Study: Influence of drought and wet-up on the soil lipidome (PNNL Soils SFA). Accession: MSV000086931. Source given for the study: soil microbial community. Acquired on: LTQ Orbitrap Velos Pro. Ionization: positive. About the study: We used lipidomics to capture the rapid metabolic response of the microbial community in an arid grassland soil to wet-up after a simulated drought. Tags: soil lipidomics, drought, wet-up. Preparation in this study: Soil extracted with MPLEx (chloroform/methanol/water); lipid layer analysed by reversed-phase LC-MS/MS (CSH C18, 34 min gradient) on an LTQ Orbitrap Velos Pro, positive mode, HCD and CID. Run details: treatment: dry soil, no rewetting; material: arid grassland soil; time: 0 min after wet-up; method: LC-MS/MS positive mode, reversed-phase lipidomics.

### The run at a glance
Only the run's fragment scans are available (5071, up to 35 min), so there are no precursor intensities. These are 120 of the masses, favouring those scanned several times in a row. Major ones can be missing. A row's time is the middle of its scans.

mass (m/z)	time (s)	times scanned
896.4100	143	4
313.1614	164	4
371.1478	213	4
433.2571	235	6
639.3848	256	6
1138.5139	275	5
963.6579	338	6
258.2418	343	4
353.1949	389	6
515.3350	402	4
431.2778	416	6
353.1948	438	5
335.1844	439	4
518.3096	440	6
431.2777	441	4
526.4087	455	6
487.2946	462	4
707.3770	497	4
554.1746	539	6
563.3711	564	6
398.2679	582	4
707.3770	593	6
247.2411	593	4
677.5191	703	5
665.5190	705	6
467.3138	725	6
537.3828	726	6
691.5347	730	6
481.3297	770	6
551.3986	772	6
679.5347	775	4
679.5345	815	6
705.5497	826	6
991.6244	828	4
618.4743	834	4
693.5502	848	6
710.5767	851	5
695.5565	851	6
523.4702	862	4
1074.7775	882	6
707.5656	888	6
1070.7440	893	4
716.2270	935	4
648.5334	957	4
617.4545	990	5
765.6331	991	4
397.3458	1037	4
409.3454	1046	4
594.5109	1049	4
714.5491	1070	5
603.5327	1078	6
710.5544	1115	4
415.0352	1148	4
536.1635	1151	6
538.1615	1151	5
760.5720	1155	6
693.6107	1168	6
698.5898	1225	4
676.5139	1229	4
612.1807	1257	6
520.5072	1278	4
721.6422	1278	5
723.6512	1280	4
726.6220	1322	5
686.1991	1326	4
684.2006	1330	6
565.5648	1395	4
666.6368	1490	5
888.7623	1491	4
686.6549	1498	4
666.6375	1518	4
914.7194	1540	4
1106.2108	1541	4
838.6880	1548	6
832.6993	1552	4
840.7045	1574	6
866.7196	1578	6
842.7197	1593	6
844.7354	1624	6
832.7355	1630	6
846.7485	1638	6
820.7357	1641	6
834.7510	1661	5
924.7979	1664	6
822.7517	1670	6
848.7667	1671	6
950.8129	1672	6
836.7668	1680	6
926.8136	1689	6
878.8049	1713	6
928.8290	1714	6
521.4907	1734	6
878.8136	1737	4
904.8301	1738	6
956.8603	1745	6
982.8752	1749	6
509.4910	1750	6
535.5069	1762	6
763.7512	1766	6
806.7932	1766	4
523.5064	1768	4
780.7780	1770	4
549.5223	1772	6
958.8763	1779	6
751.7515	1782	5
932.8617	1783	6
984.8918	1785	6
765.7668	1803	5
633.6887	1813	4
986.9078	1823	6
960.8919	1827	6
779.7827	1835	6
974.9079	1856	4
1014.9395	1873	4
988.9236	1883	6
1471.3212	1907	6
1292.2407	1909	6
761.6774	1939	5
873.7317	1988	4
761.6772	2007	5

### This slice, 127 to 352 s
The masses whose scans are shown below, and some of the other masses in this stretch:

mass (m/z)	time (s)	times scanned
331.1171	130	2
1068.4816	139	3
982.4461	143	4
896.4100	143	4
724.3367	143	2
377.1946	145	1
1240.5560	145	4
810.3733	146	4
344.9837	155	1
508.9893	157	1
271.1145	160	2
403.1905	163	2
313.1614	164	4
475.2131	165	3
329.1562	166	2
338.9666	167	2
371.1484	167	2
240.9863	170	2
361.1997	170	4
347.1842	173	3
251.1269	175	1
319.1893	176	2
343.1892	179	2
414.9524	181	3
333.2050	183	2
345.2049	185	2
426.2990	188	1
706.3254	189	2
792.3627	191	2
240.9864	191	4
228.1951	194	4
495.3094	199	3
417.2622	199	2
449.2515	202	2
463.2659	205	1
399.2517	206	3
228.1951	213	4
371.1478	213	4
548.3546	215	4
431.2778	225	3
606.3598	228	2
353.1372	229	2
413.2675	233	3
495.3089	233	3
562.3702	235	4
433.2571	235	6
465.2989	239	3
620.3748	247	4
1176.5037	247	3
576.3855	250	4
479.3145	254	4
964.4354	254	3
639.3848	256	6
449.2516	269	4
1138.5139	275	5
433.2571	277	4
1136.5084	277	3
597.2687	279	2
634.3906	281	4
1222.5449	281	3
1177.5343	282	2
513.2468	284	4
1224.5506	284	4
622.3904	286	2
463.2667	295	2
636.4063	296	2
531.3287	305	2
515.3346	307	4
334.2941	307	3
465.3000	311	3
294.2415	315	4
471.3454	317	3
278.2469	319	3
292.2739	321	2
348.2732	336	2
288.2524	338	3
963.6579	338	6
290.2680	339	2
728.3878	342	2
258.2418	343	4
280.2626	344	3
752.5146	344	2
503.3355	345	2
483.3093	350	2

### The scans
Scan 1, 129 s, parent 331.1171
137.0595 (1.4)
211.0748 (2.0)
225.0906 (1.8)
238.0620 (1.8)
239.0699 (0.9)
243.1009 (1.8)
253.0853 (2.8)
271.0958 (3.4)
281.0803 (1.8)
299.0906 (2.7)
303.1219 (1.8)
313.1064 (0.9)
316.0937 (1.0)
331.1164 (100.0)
Likely formula C18H18O6 ([M+H]+, ion C18H19O6+).
Peak formulas, by exact mass:
  137.0595 C8H9O2+
  211.0748 C14H11O2+
  225.0906 C15H13O2+
  238.0620 C15H10O3+•
  239.0699 C15H11O3+ (C3H8O3 lost)
  243.1009 C15H15O3+ (C3H4O3 lost)
  253.0853 C16H13O3+ (C2H6O3 lost)
  271.0958 C16H15O4+ (C2H4O2 lost)
  281.0803 C17H13O4+
  299.0906 C17H15O5+ (CH4O lost)
  303.1219 C17H19O5+ (CO lost)
  313.1064 C18H17O5+ (H2O lost)
  316.0937 C17H16O6+•
  331.1164 C18H19O6+ (precursor)
Possible structures for C18H18O6 [M+H]+ (probability):
  COc1cc(C(C=O)=Cc2cc(OC)c(O)c(OC)c2)ccc1O (in silico) 14%
  COc1cc(CCc2cc(C=O)c(O)c(OC)c2)cc(C=O)c1O 6%
  COc1cc(C#Cc2cc(OC)c(O)c(OC)c2)cc(OC)c1O 6%
  none of these 74%

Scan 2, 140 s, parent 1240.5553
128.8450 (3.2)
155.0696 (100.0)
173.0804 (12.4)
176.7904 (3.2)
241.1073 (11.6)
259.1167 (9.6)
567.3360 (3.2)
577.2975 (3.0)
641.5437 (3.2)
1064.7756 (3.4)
Likely formula C56H86O29 ([M+NH4]+, ion C56H90NO29+).
Peak formulas, by exact mass:
  155.0696 C8H11O3+
  173.0804 C8H13O4+
  241.1073 C12H17O5+
  259.1167 C12H19O6+
Possible structures for C56H86O29 [M+NH4]+ (probability):
  CC(O)CC(=O)OC(C)CC(=O)OC(C)CC(=O)OC(C)CC(=O)OC(C)CC(=O)OC(C)CC(=O)OC(C)CC(=O)OC(C)CC(=O)OC(C)CC(=O)OC(C)CC(=O)OC(C)CC(=O)OC(C)CC(=O)OC(C)CC(=O)OC(C)CC(=O)O (in silico) 21%
  none of these 79%

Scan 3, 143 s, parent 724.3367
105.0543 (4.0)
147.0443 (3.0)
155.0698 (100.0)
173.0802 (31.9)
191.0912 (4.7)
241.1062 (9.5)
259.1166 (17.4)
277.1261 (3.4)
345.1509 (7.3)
Likely formula C32H50O17 ([M+NH4]+, ion C32H54NO17+). Likely class: Carboxylic acids and derivatives.
Peak formulas, by exact mass:
  155.0698 C8H11O3+
  173.0802 C8H13O4+
  191.0912 C8H15O5+
  241.1062 C12H17O5+
  259.1166 C12H19O6+
Possible structures for C32H50O17 [M+NH4]+ (probability):
  CC(O)CC(=O)OC(C)CC(=O)OC(C)CC(=O)OC(C)CC(=O)OC(C)CC(=O)OC(C)CC(=O)OC(C)CC(=O)OC(C)CC(=O)O (in silico) 24%
  none of these 76%

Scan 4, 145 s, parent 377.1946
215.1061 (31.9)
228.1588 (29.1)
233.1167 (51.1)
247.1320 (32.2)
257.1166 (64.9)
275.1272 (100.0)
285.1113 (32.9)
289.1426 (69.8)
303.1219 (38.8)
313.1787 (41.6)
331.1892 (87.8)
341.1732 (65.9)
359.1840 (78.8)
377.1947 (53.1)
Likely formula C21H28O6 ([M+H]+, ion C21H29O6+).
Peak formulas, by exact mass:
  215.1061 C14H15O2+
  233.1167 C14H17O3+
  247.1320 C15H19O3+
  257.1166 C16H17O3+
  275.1272 C16H19O4+
  289.1426 C17H21O4+ (C4H8O2 lost)
  303.1219 C17H19O5+ (C4H10O lost)
  313.1787 C20H25O3+ (CH2O2 + H2O lost)
  331.1892 C20H27O4+ (CH2O2 lost)
  341.1732 C21H25O4+ (2 H2O lost)
  359.1840 C21H27O5+ (H2O lost)
  377.1947 C21H29O6+ (precursor)

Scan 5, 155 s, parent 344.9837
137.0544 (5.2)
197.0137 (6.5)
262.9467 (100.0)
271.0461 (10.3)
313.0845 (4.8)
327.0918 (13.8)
Ranked ion formulas (unconfirmed): C11H9N2O7S2+ 0.18.

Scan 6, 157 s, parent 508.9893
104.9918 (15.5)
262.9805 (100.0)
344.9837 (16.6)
Reads as inorganic or metal-containing ion.

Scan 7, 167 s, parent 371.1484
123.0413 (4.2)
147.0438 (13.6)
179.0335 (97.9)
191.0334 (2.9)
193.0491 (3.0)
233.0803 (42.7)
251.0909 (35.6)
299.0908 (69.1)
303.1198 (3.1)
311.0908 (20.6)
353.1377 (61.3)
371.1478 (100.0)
Likely formula C21H22O6 ([M+H]+, ion C21H23O6+).
Peak formulas, by exact mass:
  147.0438 C9H7O2+
  179.0335 C9H7O4+
  233.0803 C13H13O4+
  251.0909 C13H15O5+
  299.0908 C17H15O5+ (C4H8O lost)
  311.0908 C18H15O5+ (C3H8O lost)
  353.1377 C21H21O5+ (H2O lost)
  371.1478 C21H23O6+ (precursor)

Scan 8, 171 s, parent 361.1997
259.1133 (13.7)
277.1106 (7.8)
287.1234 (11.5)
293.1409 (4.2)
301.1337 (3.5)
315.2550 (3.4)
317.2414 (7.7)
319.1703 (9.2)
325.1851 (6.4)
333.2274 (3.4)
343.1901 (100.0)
The ion is C21H29O5+.
Peak formulas, by exact mass:
  343.1901 C21H27O4+ (H2O lost)

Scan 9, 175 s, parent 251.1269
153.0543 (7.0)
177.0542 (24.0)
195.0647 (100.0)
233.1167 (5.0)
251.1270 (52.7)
The ion is C14H19O4+.
Peak formulas, by exact mass:
  153.0543 C8H9O3+ (C6H10O lost)
  177.0542 C10H9O3+ (C4H10O lost)
  195.0647 C10H11O4+ (C4H8 lost)
  233.1167 C14H17O3+ (H2O lost)
  251.1270 C14H19O4+ (precursor)

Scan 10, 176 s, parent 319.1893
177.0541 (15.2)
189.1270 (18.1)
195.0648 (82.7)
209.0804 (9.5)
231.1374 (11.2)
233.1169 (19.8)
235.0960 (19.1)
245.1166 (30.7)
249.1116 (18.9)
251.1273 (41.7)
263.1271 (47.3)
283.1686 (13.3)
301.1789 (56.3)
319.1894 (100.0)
The ion is C19H27O4+.
Peak formulas, by exact mass:
  177.0541 C10H9O3+
  189.1270 C13H17O+
  195.0648 C10H11O4+
  209.0804 C11H13O4+
  231.1374 C15H19O2+ (C4H8O2 lost)
  233.1169 C14H17O3+ (C5H10O lost)
  235.0960 C13H15O4+ (C6H12 lost)
  245.1166 C15H17O3+ (C4H10O lost)
  249.1116 C14H17O4+ (C5H10 lost)
  251.1273 C14H19O4+ (C5H8 lost)
  263.1271 C15H19O4+ (C4H8 lost)
  283.1686 C19H23O2+ (2 H2O lost)
  301.1789 C19H25O3+ (H2O lost)
  319.1894 C19H27O4+ (precursor)

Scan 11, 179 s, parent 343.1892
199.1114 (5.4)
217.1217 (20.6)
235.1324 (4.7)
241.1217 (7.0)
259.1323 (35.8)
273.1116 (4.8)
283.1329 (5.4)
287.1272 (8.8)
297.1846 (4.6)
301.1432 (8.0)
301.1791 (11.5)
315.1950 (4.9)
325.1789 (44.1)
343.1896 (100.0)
The ion is C21H27O4+.
Peak formulas, by exact mass:
  199.1114 C14H15O+
  217.1217 C14H17O2+
  235.1324 C14H19O3+
  241.1217 C16H17O2+
  259.1323 C16H19O3+ (C5H8O lost)
  273.1116 C16H17O4+ (C5H10 lost)
  283.1329 C18H19O3+ (C3H8O lost)
  287.1272 C17H19O4+ (C4H8 lost)
  297.1846 C20H25O2+ (CH2O2 lost)
  301.1432 C18H21O4+ (C3H6 lost)
  301.1791 C19H25O3+ (C2H2O lost)
  315.1950 C20H27O3+ (CO lost)
  325.1789 C21H25O3+ (H2O lost)
  343.1896 C21H27O4+ (precursor)

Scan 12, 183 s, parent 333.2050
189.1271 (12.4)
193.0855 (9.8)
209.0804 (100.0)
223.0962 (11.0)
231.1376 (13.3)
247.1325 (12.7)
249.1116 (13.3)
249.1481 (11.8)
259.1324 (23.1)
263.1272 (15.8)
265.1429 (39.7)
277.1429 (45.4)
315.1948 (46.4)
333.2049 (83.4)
The ion is C20H29O4+.
Peak formulas, by exact mass:
  189.1271 C13H17O+
  193.0855 C11H13O3+
  209.0804 C11H13O4+
  223.0962 C12H15O4+
  231.1376 C15H19O2+
  247.1325 C15H19O3+ (C5H10O lost)
  249.1116 C14H17O4+ (C6H12 lost)
  249.1481 C15H21O3+ (C5H8O lost)
  259.1324 C16H19O3+ (C4H10O lost)
  263.1272 C15H19O4+ (C5H10 lost)
  265.1429 C15H21O4+ (C5H8 lost)
  277.1429 C16H21O4+ (C4H8 lost)
  315.1948 C20H27O3+ (H2O lost)
  333.2049 C20H29O4+ (precursor)

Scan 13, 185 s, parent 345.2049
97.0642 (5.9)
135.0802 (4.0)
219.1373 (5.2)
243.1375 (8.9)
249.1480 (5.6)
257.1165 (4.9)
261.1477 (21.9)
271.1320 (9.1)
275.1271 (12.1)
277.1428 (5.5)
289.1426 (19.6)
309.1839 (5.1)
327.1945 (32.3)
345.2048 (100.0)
The ion is C21H29O4+.
Peak formulas, by exact mass:
  97.0642 C6H9O+
  135.0802 C9H11O+
  219.1373 C14H19O2+
  243.1375 C16H19O2+
  249.1480 C15H21O3+ (C6H8O lost)
  257.1165 C16H17O3+ (C5H12O lost)
  261.1477 C16H21O3+ (C5H8O lost)
  271.1320 C17H19O3+ (C4H10O lost)
  275.1271 C16H19O4+ (C5H10 lost)
  277.1428 C16H21O4+ (C5H8 lost)
  289.1426 C17H21O4+ (C4H8 lost)
  309.1839 C21H25O2+ (2 H2O lost)
  327.1945 C21H27O3+ (H2O lost)
  345.2048 C21H29O4+ (precursor)

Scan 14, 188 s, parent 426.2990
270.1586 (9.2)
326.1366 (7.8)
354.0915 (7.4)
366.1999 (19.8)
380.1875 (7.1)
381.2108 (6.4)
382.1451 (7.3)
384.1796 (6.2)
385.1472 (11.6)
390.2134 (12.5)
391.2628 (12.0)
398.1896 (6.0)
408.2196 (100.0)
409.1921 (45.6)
Ion formula probably C27H40NO3+. Much of the strong signal is not assigned to this ion.

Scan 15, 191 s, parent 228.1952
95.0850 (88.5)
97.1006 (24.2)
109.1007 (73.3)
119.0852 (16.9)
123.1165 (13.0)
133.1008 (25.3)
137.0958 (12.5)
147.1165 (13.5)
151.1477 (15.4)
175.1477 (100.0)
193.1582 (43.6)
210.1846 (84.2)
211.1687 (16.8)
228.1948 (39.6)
The ion is C13H26NO2+.
Peak formulas, by exact mass:
  95.0850 C7H11+
  97.1006 C7H13+
  109.1007 C8H13+
  119.0852 C9H11+
  123.1165 C9H15+
  133.1008 C10H13+
  147.1165 C11H15+
  151.1477 C11H19+ (C2H7NO2 lost)
  175.1477 C13H19+ (2 H2O + NH3 lost)
  193.1582 C13H21O+ (H2O + NH3 lost)
  210.1846 C13H24NO+ (H2O lost)
  211.1687 C13H23O2+ (NH3 lost)
  228.1948 C13H26NO2+ (precursor)

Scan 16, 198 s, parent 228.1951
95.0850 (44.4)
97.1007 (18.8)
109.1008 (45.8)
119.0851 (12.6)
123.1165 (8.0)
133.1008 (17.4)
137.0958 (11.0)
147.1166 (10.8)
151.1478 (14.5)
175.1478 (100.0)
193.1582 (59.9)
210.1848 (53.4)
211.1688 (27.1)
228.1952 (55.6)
The ion is C13H26NO2+. Likely class: Fatty Acyls.
Peak formulas, by exact mass:
  95.0850 C7H11+
  97.1007 C7H13+
  109.1008 C8H13+
  119.0851 C9H11+
  123.1165 C9H15+
  133.1008 C10H13+
  147.1166 C11H15+
  151.1478 C11H19+ (C2H7NO2 lost)
  175.1478 C13H19+ (2 H2O + NH3 lost)
  193.1582 C13H21O+ (H2O + NH3 lost)
  210.1848 C13H24NO+ (H2O lost)
  211.1688 C13H23O2+ (NH3 lost)
  228.1952 C13H26NO2+ (precursor)

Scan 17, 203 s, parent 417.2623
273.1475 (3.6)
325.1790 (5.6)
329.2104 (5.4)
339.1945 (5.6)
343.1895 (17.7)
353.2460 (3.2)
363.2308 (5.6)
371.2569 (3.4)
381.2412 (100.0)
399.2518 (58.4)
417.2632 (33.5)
Likely formula C25H36O5 ([M+H]+, ion C25H37O5+).
Peak formulas, by exact mass:
  329.2104 C21H29O3+ (C4H8O2 lost)
  339.1945 C22H27O3+
  343.1895 C21H27O4+ (C4H10O lost)
  363.2308 C25H31O2+ (3 H2O lost)
  381.2412 C25H33O3+ (2 H2O lost)
  399.2518 C25H35O4+ (H2O lost)
  417.2632 C25H37O5+ (precursor)
Possible structures for C25H36O5 [M+H]+ (probability):
  CC(C)=CCC12CC3C(CC(C(C)(C)O)C3(C)C)(C(=O)C(C(=O)C(C)C)C1=O)C2=O 31%
  Bipolarin D, CC(C)=CC1CC(C)C2(CCC3(C)CC4C(C(=O)CC4(C)O)C(C(=O)O)=CCC32)O1 3%
  none of these 66%

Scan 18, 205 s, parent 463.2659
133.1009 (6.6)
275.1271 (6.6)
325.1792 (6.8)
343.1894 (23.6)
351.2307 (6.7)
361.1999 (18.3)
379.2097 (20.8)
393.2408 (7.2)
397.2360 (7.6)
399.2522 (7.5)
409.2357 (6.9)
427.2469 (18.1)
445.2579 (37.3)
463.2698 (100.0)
Level 4: C26H39O7+.
Peak formulas, by exact mass:
  133.1009 C10H13+
  275.1271 C16H19O4+
  343.1894 C21H27O4+
  351.2307 C24H31O2+
  361.1999 C21H29O5+
  379.2097 C21H31O6+ (C5H8O lost)
  397.2360 C25H33O4+
  399.2522 C25H35O4+ (CH2O2 + H2O lost)
  409.2357 C26H33O4+ (3 H2O lost)
  427.2469 C26H35O5+ (2 H2O lost)
  445.2579 C26H37O6+ (H2O lost)
  463.2698 C26H39O7+ (precursor)

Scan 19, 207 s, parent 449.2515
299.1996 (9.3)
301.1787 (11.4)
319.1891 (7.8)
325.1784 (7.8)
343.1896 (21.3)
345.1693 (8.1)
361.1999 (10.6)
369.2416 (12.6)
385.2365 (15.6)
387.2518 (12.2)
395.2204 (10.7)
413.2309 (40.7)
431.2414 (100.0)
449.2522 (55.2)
Likely formula C25H36O7 ([M+H]+, ion C25H37O7+).
Peak formulas, by exact mass:
  299.1996 C20H27O2+
  301.1787 C19H25O3+
  319.1891 C19H27O4+
  343.1896 C21H27O4+
  345.1693 C20H25O5+
  361.1999 C21H29O5+ (C4H8O2 lost)
  369.2416 C24H33O3+ (CH4O4 lost)
  385.2365 C24H33O4+ (CH2O2 + H2O lost)
  387.2518 C24H35O4+ (CH2O3 lost)
  395.2204 C25H31O4+ (3 H2O lost)
  413.2309 C25H33O5+ (2 H2O lost)
  431.2414 C25H35O6+ (H2O lost)
  449.2522 C25H37O7+ (precursor)

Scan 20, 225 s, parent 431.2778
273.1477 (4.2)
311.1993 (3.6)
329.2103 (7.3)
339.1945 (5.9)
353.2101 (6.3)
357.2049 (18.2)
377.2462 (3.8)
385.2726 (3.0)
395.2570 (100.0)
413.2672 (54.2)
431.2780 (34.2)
Level 3: related to the [M+H]+ ion of a known compound, CC1CC2OC3(OC2C(C)(C)O)C1C1(C)CCC24CC25CCC(O)C(C)(C)C5CC=C4C1(C)C3O, with -C4H8 (-56.0626 Da). 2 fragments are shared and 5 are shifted. Likely C26H38O5, observed as [M+H]+. Treat the relationship as a lead only.
Peak formulas, by exact mass:
  377.2462 C26H33O2+ (3 H2O lost)
  395.2570 C26H35O3+ (2 H2O lost)
  413.2672 C26H37O4+ (H2O lost)
  431.2780 C26H39O5+ (precursor)

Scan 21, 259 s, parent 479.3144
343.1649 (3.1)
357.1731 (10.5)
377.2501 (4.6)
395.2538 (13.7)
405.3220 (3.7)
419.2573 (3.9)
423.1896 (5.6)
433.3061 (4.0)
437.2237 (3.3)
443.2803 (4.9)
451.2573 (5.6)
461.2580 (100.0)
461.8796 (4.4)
Ion formula probably C31H43O4+. Another ion of the same compound would help confirm this. Much of the strong signal is not assigned to this ion.

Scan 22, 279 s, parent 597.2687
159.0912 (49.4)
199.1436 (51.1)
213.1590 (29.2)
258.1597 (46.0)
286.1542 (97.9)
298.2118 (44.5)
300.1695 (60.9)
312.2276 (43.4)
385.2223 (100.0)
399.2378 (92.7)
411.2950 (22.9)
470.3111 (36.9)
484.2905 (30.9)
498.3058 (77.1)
Fragments with one fitting formula: 159.0912 C10H11N2+.

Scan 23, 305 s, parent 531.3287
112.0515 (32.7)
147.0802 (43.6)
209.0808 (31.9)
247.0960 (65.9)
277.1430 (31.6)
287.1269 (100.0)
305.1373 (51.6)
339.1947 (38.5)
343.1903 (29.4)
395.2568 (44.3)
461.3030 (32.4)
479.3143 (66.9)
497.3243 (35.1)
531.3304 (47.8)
Ion formula probably C31H47O7+.
Peak formulas, by exact mass:
  147.0802 C10H11O+
  209.0808 C11H13O4+
  247.0960 C14H15O4+
  277.1430 C16H21O4+
  287.1269 C17H19O4+
  305.1373 C17H21O5+
  339.1947 C22H27O3+
  343.1903 C21H27O4+
  395.2568 C26H35O3+
  531.3304 C31H47O7+ (precursor)

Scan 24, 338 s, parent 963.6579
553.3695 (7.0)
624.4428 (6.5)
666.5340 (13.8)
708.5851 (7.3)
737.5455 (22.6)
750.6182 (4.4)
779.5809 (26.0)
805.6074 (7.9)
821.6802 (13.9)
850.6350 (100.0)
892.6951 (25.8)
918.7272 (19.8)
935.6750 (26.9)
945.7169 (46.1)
Likely formula C24H43N5O5 ([2M+H]+, ion C48H87N10O10+). Likely class: Carboxylic acids and derivatives. Another ion of the same compound would help confirm this.
Peak formulas, by exact mass:
  850.6350 C45H84N7O8+

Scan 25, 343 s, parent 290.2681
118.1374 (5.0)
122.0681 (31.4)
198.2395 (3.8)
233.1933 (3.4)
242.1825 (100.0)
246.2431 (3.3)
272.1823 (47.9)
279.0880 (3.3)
Ion formula probably C16H36NO3+. This scan alone may not settle the call. Much of the strong signal is not assigned to this ion.

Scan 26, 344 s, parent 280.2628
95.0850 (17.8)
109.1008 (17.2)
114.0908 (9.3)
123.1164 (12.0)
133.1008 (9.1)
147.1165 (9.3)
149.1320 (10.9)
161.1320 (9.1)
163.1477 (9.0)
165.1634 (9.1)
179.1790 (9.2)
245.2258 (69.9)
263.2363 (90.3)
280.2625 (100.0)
Tentatively the lipid FA 18:2 amide (C18H33NO, [M+H]+).
Peak formulas, by exact mass:
  95.0850 C7H11+
  109.1008 C8H13+
  114.0908 C6H12NO+
  123.1164 C9H15+
  133.1008 C10H13+
  147.1165 C11H15+
  149.1320 C11H17+
  163.1477 C12H19+
  165.1634 C12H21+
  179.1790 C13H23+
  245.2258 C18H29+ (H2O + NH3 lost)
  263.2363 C18H31O+ (NH3 lost)
  280.2625 C18H34NO+ (precursor)

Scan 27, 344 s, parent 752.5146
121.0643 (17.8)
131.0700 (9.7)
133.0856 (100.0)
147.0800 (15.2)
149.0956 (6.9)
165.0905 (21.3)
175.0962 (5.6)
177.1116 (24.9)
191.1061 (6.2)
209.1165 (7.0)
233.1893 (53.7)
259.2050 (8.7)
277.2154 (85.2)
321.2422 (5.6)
[M+NH4]+ of C38H70O13; a weak lead is CC(C)(C)CC(C)(C)c1ccc(OCCOCCOCCOCCOCCOCCOCCOCCOCCOCCOCCOCCO)cc1 or something close to it.
Peak formulas, by exact mass:
  121.0643 C8H9O+
  131.0700 C6H11O3+
  133.0856 C6H13O3+
  147.0800 C10H11O+
  149.0956 C10H13O+
  165.0905 C10H13O2+
  175.0962 C8H15O4+
  177.1116 C8H17O4+
  191.1061 C12H15O2+
  209.1165 C12H17O3+
  233.1893 C16H25O+
  259.2050 C18H27O+
  277.2154 C18H29O2+
  321.2422 C20H33O3+
Possible structures for C38H70O13 [M+NH4]+ (probability):
  CC(C)(C)CC(C)(C)c1ccc(OCCOCCOCCOCCOCCOCCOCCOCCOCCOCCOCCOCCO)cc1 42%
  CCCCCCCCc1ccc(OCCOCCOCCOCCOCCOCCOCCOCCOCCOCCOCCOCCO)cc1 17%
  none of these 41%

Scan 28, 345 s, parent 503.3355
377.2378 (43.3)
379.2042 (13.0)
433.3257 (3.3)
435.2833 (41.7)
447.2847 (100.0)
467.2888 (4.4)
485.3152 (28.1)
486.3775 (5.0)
The ion is C30H47O6+. This scan alone may not settle the call. Much of the strong signal is not assigned to this ion.

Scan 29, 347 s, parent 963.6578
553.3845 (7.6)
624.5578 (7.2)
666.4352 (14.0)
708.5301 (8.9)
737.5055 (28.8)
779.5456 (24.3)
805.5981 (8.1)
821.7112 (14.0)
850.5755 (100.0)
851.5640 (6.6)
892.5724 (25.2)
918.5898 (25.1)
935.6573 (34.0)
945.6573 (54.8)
Likely formula C24H43N5O5 ([2M+H]+, ion C48H87N10O10+). Another ion of the same compound would help confirm this.
Peak formulas, by exact mass:
  624.5578 C39H70N5O+
  779.5456 C38H71N10O7+
  892.5724 C43H76N10O10+•
  935.6573 C47H87N10O9+ (CO lost)

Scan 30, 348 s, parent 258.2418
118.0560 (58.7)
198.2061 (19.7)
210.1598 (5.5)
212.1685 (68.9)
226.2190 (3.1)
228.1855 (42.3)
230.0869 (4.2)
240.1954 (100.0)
Ion formula probably C15H32NO2+. Much of the strong signal is not assigned to this ion.

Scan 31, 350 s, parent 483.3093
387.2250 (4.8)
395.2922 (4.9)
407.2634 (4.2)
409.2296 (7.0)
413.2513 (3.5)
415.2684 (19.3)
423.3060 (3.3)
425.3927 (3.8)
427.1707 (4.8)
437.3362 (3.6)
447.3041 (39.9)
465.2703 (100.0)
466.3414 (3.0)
The ion is C30H43O5+. This scan alone may not settle the call. Much of the strong signal is not assigned to this ion.

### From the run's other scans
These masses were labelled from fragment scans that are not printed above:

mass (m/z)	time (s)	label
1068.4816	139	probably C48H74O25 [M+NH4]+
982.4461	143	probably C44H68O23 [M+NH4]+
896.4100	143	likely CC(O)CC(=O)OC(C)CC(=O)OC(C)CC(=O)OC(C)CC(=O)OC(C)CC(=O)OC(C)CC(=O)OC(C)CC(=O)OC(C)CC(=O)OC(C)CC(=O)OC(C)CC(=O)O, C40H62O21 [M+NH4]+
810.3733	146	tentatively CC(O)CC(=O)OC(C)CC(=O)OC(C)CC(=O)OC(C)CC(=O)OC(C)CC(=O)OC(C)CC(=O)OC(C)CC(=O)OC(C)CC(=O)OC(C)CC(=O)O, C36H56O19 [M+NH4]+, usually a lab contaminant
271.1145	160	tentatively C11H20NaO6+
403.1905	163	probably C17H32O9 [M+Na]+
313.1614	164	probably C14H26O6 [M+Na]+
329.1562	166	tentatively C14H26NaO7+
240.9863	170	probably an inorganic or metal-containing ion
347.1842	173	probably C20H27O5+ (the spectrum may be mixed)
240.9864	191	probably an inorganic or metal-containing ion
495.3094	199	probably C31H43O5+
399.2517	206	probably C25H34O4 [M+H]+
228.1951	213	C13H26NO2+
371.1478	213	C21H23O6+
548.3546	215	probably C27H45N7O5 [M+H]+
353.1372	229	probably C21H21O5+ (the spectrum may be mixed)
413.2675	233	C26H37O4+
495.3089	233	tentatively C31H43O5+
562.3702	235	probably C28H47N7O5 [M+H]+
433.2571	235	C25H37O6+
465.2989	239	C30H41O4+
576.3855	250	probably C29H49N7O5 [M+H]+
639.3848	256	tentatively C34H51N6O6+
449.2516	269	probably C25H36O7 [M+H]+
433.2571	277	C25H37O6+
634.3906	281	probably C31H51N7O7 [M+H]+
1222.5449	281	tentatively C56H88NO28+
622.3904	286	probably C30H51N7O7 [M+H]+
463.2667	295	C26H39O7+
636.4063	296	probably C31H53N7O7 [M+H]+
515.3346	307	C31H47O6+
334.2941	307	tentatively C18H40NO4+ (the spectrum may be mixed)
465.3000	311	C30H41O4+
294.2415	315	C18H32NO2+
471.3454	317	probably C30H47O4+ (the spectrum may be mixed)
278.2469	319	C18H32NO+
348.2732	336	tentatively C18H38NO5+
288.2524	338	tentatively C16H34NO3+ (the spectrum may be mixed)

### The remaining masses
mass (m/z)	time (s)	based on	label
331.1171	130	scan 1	probably C18H18O6 [M+H]+
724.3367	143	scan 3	probably C32H50O17 [M+NH4]+
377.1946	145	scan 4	probably C21H28O6 [M+H]+
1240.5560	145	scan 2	probably C56H86O29 [M+NH4]+
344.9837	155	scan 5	unknown
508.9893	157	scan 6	probably an inorganic or metal-containing ion
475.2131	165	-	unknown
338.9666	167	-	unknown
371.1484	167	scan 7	probably C21H22O6 [M+H]+
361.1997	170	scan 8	C21H29O5+
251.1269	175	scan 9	C14H19O4+
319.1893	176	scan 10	C19H27O4+
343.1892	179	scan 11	C21H27O4+
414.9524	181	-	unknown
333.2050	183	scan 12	C20H29O4+
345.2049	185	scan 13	C21H29O4+
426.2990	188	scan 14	tentatively C27H40NO3+ (the spectrum may be mixed)
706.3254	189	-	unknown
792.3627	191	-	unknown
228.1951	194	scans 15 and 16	C13H26NO2+
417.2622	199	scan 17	probably C25H36O5 [M+H]+
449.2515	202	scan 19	probably C25H36O7 [M+H]+
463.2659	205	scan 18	C26H39O7+
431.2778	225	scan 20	probably C26H38O5 [M+H]+
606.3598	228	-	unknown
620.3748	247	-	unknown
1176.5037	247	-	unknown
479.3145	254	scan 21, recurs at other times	tentatively C31H43O4+ (the spectrum may be mixed) (perhaps background, or a peak's tail)
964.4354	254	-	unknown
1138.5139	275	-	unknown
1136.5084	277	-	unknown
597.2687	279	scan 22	unknown
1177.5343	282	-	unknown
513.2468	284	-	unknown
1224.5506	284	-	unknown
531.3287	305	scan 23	tentatively C31H47O7+
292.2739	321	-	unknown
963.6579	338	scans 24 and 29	probably C24H43N5O5 [2M+H]+
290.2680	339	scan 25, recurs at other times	tentatively C16H36NO3+ (the spectrum may be mixed) (perhaps background, or a peak's tail)
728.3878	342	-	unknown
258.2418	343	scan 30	tentatively C15H32NO2+ (the spectrum may be mixed)
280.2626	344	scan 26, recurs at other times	tentatively FA 18:2 amide, C18H33NO [M+H]+ (perhaps background, or a peak's tail)
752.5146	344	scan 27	tentatively CC(C)(C)CC(C)(C)c1ccc(OCCOCCOCCOCCOCCOCCOCCOCCOCCOCCOCCOCCO)cc1 or an isomer, C38H70O13 [M+NH4]+, usually a lab contaminant
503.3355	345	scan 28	probably C30H47O6+ (the spectrum may be mixed)
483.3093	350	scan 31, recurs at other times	probably C30H43O5+ (the spectrum may be mixed) (perhaps background, or a peak's tail)